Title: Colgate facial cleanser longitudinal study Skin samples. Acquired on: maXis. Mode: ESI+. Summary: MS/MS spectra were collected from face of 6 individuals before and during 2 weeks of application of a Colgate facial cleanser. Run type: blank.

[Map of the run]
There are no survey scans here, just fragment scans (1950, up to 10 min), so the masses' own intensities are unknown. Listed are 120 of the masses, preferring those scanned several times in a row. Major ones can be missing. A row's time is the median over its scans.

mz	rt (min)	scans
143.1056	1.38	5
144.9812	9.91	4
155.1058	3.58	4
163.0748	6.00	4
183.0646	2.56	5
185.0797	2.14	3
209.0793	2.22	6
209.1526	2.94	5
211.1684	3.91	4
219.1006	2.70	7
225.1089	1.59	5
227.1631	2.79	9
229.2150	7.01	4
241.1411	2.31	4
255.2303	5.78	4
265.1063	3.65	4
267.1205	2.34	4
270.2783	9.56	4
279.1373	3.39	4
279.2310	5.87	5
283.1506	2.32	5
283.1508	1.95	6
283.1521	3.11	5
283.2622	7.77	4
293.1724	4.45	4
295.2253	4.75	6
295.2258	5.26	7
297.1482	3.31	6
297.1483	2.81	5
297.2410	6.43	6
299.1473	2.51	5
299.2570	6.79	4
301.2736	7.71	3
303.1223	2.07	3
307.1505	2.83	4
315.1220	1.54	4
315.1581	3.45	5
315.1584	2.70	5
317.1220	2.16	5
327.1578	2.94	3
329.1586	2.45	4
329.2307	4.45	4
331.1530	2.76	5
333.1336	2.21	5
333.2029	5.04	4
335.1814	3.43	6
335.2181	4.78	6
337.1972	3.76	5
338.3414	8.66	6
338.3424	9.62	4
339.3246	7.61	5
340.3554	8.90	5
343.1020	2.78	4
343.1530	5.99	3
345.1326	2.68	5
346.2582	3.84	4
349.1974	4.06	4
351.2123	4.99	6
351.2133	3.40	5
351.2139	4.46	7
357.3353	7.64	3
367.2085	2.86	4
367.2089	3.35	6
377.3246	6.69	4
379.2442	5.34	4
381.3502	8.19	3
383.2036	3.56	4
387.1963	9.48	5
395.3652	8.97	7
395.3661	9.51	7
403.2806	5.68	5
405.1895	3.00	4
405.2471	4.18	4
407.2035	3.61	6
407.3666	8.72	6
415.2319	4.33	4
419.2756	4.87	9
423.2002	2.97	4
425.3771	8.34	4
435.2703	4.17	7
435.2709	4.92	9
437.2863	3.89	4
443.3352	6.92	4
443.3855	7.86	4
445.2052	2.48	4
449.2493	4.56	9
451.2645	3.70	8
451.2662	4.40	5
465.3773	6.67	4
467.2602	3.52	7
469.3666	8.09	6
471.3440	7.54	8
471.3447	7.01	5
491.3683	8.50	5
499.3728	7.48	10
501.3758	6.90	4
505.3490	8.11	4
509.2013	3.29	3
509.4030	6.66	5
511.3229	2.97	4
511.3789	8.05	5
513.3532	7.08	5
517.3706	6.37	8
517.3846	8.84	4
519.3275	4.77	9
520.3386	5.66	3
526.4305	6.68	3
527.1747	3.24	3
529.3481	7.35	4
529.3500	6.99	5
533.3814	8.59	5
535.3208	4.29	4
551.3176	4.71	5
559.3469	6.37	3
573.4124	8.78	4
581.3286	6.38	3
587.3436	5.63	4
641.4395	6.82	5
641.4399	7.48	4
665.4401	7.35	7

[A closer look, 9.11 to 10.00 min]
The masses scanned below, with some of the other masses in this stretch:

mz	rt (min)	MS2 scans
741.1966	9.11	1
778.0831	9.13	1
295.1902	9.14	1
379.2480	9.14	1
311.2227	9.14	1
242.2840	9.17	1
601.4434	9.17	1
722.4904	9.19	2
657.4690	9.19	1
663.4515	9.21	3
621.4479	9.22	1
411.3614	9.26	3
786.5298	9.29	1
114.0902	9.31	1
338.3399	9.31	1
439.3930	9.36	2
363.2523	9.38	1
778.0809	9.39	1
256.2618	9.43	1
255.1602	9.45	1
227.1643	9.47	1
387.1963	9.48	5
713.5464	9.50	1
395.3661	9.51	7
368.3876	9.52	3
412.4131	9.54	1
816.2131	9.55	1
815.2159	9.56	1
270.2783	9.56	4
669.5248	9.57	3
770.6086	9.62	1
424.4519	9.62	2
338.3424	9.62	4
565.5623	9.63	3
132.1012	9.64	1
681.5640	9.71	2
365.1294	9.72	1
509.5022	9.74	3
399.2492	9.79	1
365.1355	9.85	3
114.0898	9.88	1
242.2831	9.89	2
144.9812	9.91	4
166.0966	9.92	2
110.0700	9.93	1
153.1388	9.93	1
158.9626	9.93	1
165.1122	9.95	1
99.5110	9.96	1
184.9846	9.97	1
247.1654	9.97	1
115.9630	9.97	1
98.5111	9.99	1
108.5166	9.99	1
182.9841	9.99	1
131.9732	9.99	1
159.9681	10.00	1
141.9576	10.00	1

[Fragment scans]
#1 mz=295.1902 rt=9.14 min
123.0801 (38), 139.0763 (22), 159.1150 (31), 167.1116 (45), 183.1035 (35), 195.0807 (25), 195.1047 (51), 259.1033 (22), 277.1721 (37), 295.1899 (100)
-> Ion formula probably C17H27O4+. Much of the strong signal is not assigned to this ion.

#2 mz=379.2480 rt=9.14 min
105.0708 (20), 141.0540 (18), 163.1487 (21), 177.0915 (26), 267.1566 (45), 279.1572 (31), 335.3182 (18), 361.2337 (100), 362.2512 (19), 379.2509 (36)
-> Ion formula probably C22H35O5+. (p = 0.84).
Assigned peaks:
- 379.2509 C22H35O5+ (precursor)
- 361.2337 C22H33O4+
- 279.1572 C16H23O4+
- 267.1566 C15H23O4+
- 177.0915 C11H13O2+
- 163.1487 C12H19+
- 141.0540 C7H9O3+
- 105.0708 C8H9+

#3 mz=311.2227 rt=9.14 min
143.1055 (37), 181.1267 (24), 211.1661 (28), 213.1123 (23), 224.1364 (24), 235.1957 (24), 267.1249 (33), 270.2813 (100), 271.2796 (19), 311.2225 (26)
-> Ion formula probably C18H31O4+. This scan alone may not settle the call. Much of the strong signal is not assigned to this ion.

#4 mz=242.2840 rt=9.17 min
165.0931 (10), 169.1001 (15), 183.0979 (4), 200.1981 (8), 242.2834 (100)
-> Ion formula probably C16H36N+.

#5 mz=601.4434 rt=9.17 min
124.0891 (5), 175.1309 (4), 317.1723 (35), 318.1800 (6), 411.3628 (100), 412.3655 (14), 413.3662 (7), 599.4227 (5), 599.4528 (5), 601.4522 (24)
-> Ion formula probably C37H61O6+. This scan alone may not settle the call. (p = 0.65).
Assigned peaks:
- 601.4522 C37H61O6+ (precursor)
- 411.3628 C29H47O+
- 317.1723 C19H25O4+

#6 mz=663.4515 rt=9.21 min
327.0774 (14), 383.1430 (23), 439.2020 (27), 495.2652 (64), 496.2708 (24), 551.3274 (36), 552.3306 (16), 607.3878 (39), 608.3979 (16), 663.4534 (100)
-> [M+H]+ of Tris(2,4-di-tert-butylphenyl)phosphate (C42H63O4P); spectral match. CC(C)(C)c1ccc(OP(=O)(Oc2ccc(C(C)(C)C)cc2C(C)(C)C)Oc2ccc(C(C)(C)C)cc2C(C)(C)C)c(C(C)(C)C)c1 Regioisomers cannot be ruled out by MS2. Belongs to Organic acids and derivatives / Organic phosphoric acids and derivatives.
Assigned peaks:
- 663.4534 C42H64O4P+ (precursor)
- 607.3878 C38H56O4P+
- 551.3274 C34H48O4P+
- 495.2652 C30H40O4P+
- 439.2020 C26H32O4P+
- 383.1430 C22H24O4P+

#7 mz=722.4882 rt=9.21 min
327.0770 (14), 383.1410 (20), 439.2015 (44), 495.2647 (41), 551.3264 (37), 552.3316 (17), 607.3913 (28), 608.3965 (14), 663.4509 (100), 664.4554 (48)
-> Ion formula probably C44H69NO5P+. (p = 0.58).
Assigned peaks:
- 663.4509 C42H64O4P+
- 607.3913 C38H56O4P+
- 551.3264 C34H48O4P+
- 495.2647 C30H40O4P+
- 439.2015 C26H32O4P+
- 327.0770 C18H16O4P+

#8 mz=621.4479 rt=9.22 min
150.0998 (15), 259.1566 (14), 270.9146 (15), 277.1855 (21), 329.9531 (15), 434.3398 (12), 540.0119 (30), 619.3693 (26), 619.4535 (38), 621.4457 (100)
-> Ion formula probably C38H62NaO5+. Another ion of the same compound would help confirm this. Much of the strong signal is not assigned to this ion.

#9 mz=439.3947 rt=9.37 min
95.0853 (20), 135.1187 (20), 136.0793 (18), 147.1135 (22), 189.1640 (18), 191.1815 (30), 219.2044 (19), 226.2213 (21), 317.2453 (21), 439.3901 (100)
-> Ion formula probably C31H51O+. This scan alone may not settle the call. Much of the strong signal is not assigned to this ion.

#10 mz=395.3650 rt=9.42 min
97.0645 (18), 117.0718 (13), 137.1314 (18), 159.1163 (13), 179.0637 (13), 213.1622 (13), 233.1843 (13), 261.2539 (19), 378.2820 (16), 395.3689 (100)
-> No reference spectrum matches. No formula scored well. Low-mass fragments fit 159.1163 C12H15+.

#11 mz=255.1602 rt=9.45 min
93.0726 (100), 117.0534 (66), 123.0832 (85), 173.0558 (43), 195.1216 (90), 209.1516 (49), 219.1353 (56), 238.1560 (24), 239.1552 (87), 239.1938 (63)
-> Ion formula probably C14H23O4+. This spectrum alone may not be enough to confirm it. Much of the strong signal is not assigned to this ion.

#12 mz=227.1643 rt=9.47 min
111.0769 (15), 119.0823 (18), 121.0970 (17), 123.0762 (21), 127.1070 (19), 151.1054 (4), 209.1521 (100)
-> Ion formula probably C13H23O3+. (p = 0.82).
Assigned peaks:
- 209.1521 C13H21O2+
Structure candidates for C13H22O3 [M+H]+, most likely first:
- CC12CCC(O)C(C)(C)C13CCC(C2)OO3 (16%)
- 6-hydroxy-7,12-dimethyl-1-oxacyclododec-9-en-2-one, CC1CC=CCC(C)C(O)CCCC(=O)O1 (11%)
- 3,3-dimethyl-1,5-dioxaspiro[5.7]tridecan-10-one, CC1(C)COC2(CCCC(=O)CCC2)OC1 (5%)
- not listed (68%)

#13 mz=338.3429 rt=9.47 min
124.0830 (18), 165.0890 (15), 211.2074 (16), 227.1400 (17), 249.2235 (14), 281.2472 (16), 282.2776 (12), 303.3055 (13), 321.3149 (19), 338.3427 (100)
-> Ion formula probably C22H44NO+. This scan alone may not settle the call.

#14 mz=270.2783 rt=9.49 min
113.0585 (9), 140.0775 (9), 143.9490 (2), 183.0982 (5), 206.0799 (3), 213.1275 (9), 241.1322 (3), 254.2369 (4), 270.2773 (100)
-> Ion formula probably C17H36NO+. This scan alone may not settle the call.

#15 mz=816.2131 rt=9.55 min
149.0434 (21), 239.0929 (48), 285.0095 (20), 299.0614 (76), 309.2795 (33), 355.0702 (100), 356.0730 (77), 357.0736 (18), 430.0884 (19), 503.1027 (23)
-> Likely siloxane background ion. This scan alone may not settle the call. (p = 0.93)

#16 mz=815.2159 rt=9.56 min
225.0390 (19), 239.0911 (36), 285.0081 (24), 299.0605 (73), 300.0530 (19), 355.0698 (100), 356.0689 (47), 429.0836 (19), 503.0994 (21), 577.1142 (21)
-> Likely siloxane background ion. (p = 0.95)

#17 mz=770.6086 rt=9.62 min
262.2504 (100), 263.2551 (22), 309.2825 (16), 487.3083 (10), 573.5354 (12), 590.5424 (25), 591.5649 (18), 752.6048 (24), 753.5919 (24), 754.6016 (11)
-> Likely the lipid HexCer 38:2;O3 (C44H83NO9, [M+H]+). (p = 0.74).
Assigned peaks:
- 753.5919 C44H81O9+
- 752.6048 C44H82NO8+
- 573.5354 C42H69+
- 262.2504 C18H32N+

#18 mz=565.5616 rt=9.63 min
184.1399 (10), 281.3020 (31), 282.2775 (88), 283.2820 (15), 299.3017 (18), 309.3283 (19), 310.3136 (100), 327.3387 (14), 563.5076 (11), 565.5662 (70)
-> The ion is C36H73N2O2+. This scan alone may not settle the call.

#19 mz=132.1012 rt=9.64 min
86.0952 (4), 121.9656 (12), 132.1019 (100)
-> Ion C6H14NO2+, likely [M+H]+ of C6H13NO2; structure open.

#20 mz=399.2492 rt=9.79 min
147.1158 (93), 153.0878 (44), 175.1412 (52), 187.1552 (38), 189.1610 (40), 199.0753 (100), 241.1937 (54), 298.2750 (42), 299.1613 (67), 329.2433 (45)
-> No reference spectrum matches. No formula scored well.

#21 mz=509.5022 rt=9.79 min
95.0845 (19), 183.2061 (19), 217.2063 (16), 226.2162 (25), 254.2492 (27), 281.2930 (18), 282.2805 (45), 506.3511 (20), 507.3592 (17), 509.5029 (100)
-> Ion formula probably C32H65N2O2+. This scan alone may not settle the call.

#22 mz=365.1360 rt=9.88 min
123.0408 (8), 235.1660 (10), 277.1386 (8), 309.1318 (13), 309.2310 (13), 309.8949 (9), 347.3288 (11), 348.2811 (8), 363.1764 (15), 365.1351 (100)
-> Ion formula probably C20H22NaO5+. Another ion of the same compound would help confirm this.

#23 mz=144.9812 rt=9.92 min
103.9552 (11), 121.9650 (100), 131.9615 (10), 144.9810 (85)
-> Likely inorganic or metal-containing ion. (p = 0.80)

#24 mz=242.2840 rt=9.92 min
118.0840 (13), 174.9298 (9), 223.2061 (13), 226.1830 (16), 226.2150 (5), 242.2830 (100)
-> Ion formula probably C16H36N+.

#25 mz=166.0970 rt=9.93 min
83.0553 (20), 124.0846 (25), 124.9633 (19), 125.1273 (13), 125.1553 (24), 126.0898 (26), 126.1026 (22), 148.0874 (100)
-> Ion formula probably C8H12N3O+.

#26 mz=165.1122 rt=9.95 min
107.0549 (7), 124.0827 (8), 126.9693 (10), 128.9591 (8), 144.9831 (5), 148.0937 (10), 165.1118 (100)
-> Ion formula probably C8H13N4+. This scan alone may not settle the call.

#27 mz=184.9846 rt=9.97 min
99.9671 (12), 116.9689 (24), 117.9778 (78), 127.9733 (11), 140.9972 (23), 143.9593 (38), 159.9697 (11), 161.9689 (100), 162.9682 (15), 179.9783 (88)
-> Likely inorganic or metal-containing ion. (p = 0.80)

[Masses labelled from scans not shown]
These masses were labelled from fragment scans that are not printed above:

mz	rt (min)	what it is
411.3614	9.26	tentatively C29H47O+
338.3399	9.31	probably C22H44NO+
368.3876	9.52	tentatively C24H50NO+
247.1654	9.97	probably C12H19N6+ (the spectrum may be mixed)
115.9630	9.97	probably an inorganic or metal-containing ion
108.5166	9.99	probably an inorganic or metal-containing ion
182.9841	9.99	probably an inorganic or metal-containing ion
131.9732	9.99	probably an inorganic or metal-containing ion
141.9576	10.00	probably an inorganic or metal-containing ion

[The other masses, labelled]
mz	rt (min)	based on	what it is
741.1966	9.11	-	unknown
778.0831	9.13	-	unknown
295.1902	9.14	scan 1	tentatively C17H27O4+ (the spectrum may be mixed)
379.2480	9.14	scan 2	tentatively C22H35O5+
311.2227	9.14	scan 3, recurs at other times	tentatively C18H31O4+ (the spectrum may be mixed) (perhaps background, or a peak's tail)
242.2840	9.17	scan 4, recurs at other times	tentatively C16H36N+ (perhaps background, or a peak's tail)
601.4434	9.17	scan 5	tentatively C37H61O6+
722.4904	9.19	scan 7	tentatively C44H69NO5P+
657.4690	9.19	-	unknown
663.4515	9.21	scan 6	putatively Tris(2,4-di-tert-butylphenyl)phosphate, C42H63O4P [M+H]+, usually a lab contaminant
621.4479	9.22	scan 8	tentatively C38H62NaO5+ (the spectrum may be mixed)
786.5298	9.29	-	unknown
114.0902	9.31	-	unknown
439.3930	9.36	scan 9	tentatively C31H51O+ (the spectrum may be mixed)
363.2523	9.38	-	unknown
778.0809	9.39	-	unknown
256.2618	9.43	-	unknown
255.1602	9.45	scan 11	tentatively C14H23O4+ (the spectrum may be mixed)
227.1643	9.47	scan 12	tentatively C13H23O3+
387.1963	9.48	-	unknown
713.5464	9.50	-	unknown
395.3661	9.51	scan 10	unknown
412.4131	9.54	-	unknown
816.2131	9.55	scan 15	probably a siloxane background ion
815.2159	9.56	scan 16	probably a siloxane background ion
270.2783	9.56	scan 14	tentatively C17H36NO+
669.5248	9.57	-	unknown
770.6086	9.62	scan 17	likely HexCer 38:2;O3, C44H83NO9 [M+H]+
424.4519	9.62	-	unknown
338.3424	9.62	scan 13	tentatively C22H44NO+
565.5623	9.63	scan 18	probably C36H73N2O2+
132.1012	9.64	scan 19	probably C6H13NO2 [M+H]+
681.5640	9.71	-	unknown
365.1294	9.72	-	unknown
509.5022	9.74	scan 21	tentatively C32H65N2O2+
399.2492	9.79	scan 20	unknown
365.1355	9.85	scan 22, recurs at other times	tentatively C20H22NaO5+ (perhaps background, or a peak's tail)
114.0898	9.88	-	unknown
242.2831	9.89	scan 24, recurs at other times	tentatively C16H36N+ (perhaps background, or a peak's tail)
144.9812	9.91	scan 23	probably an inorganic or metal-containing ion
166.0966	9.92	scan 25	tentatively C8H12N3O+
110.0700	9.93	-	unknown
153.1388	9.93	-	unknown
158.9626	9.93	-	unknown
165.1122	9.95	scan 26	tentatively C8H13N4+
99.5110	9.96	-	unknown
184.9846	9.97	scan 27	probably an inorganic or metal-containing ion
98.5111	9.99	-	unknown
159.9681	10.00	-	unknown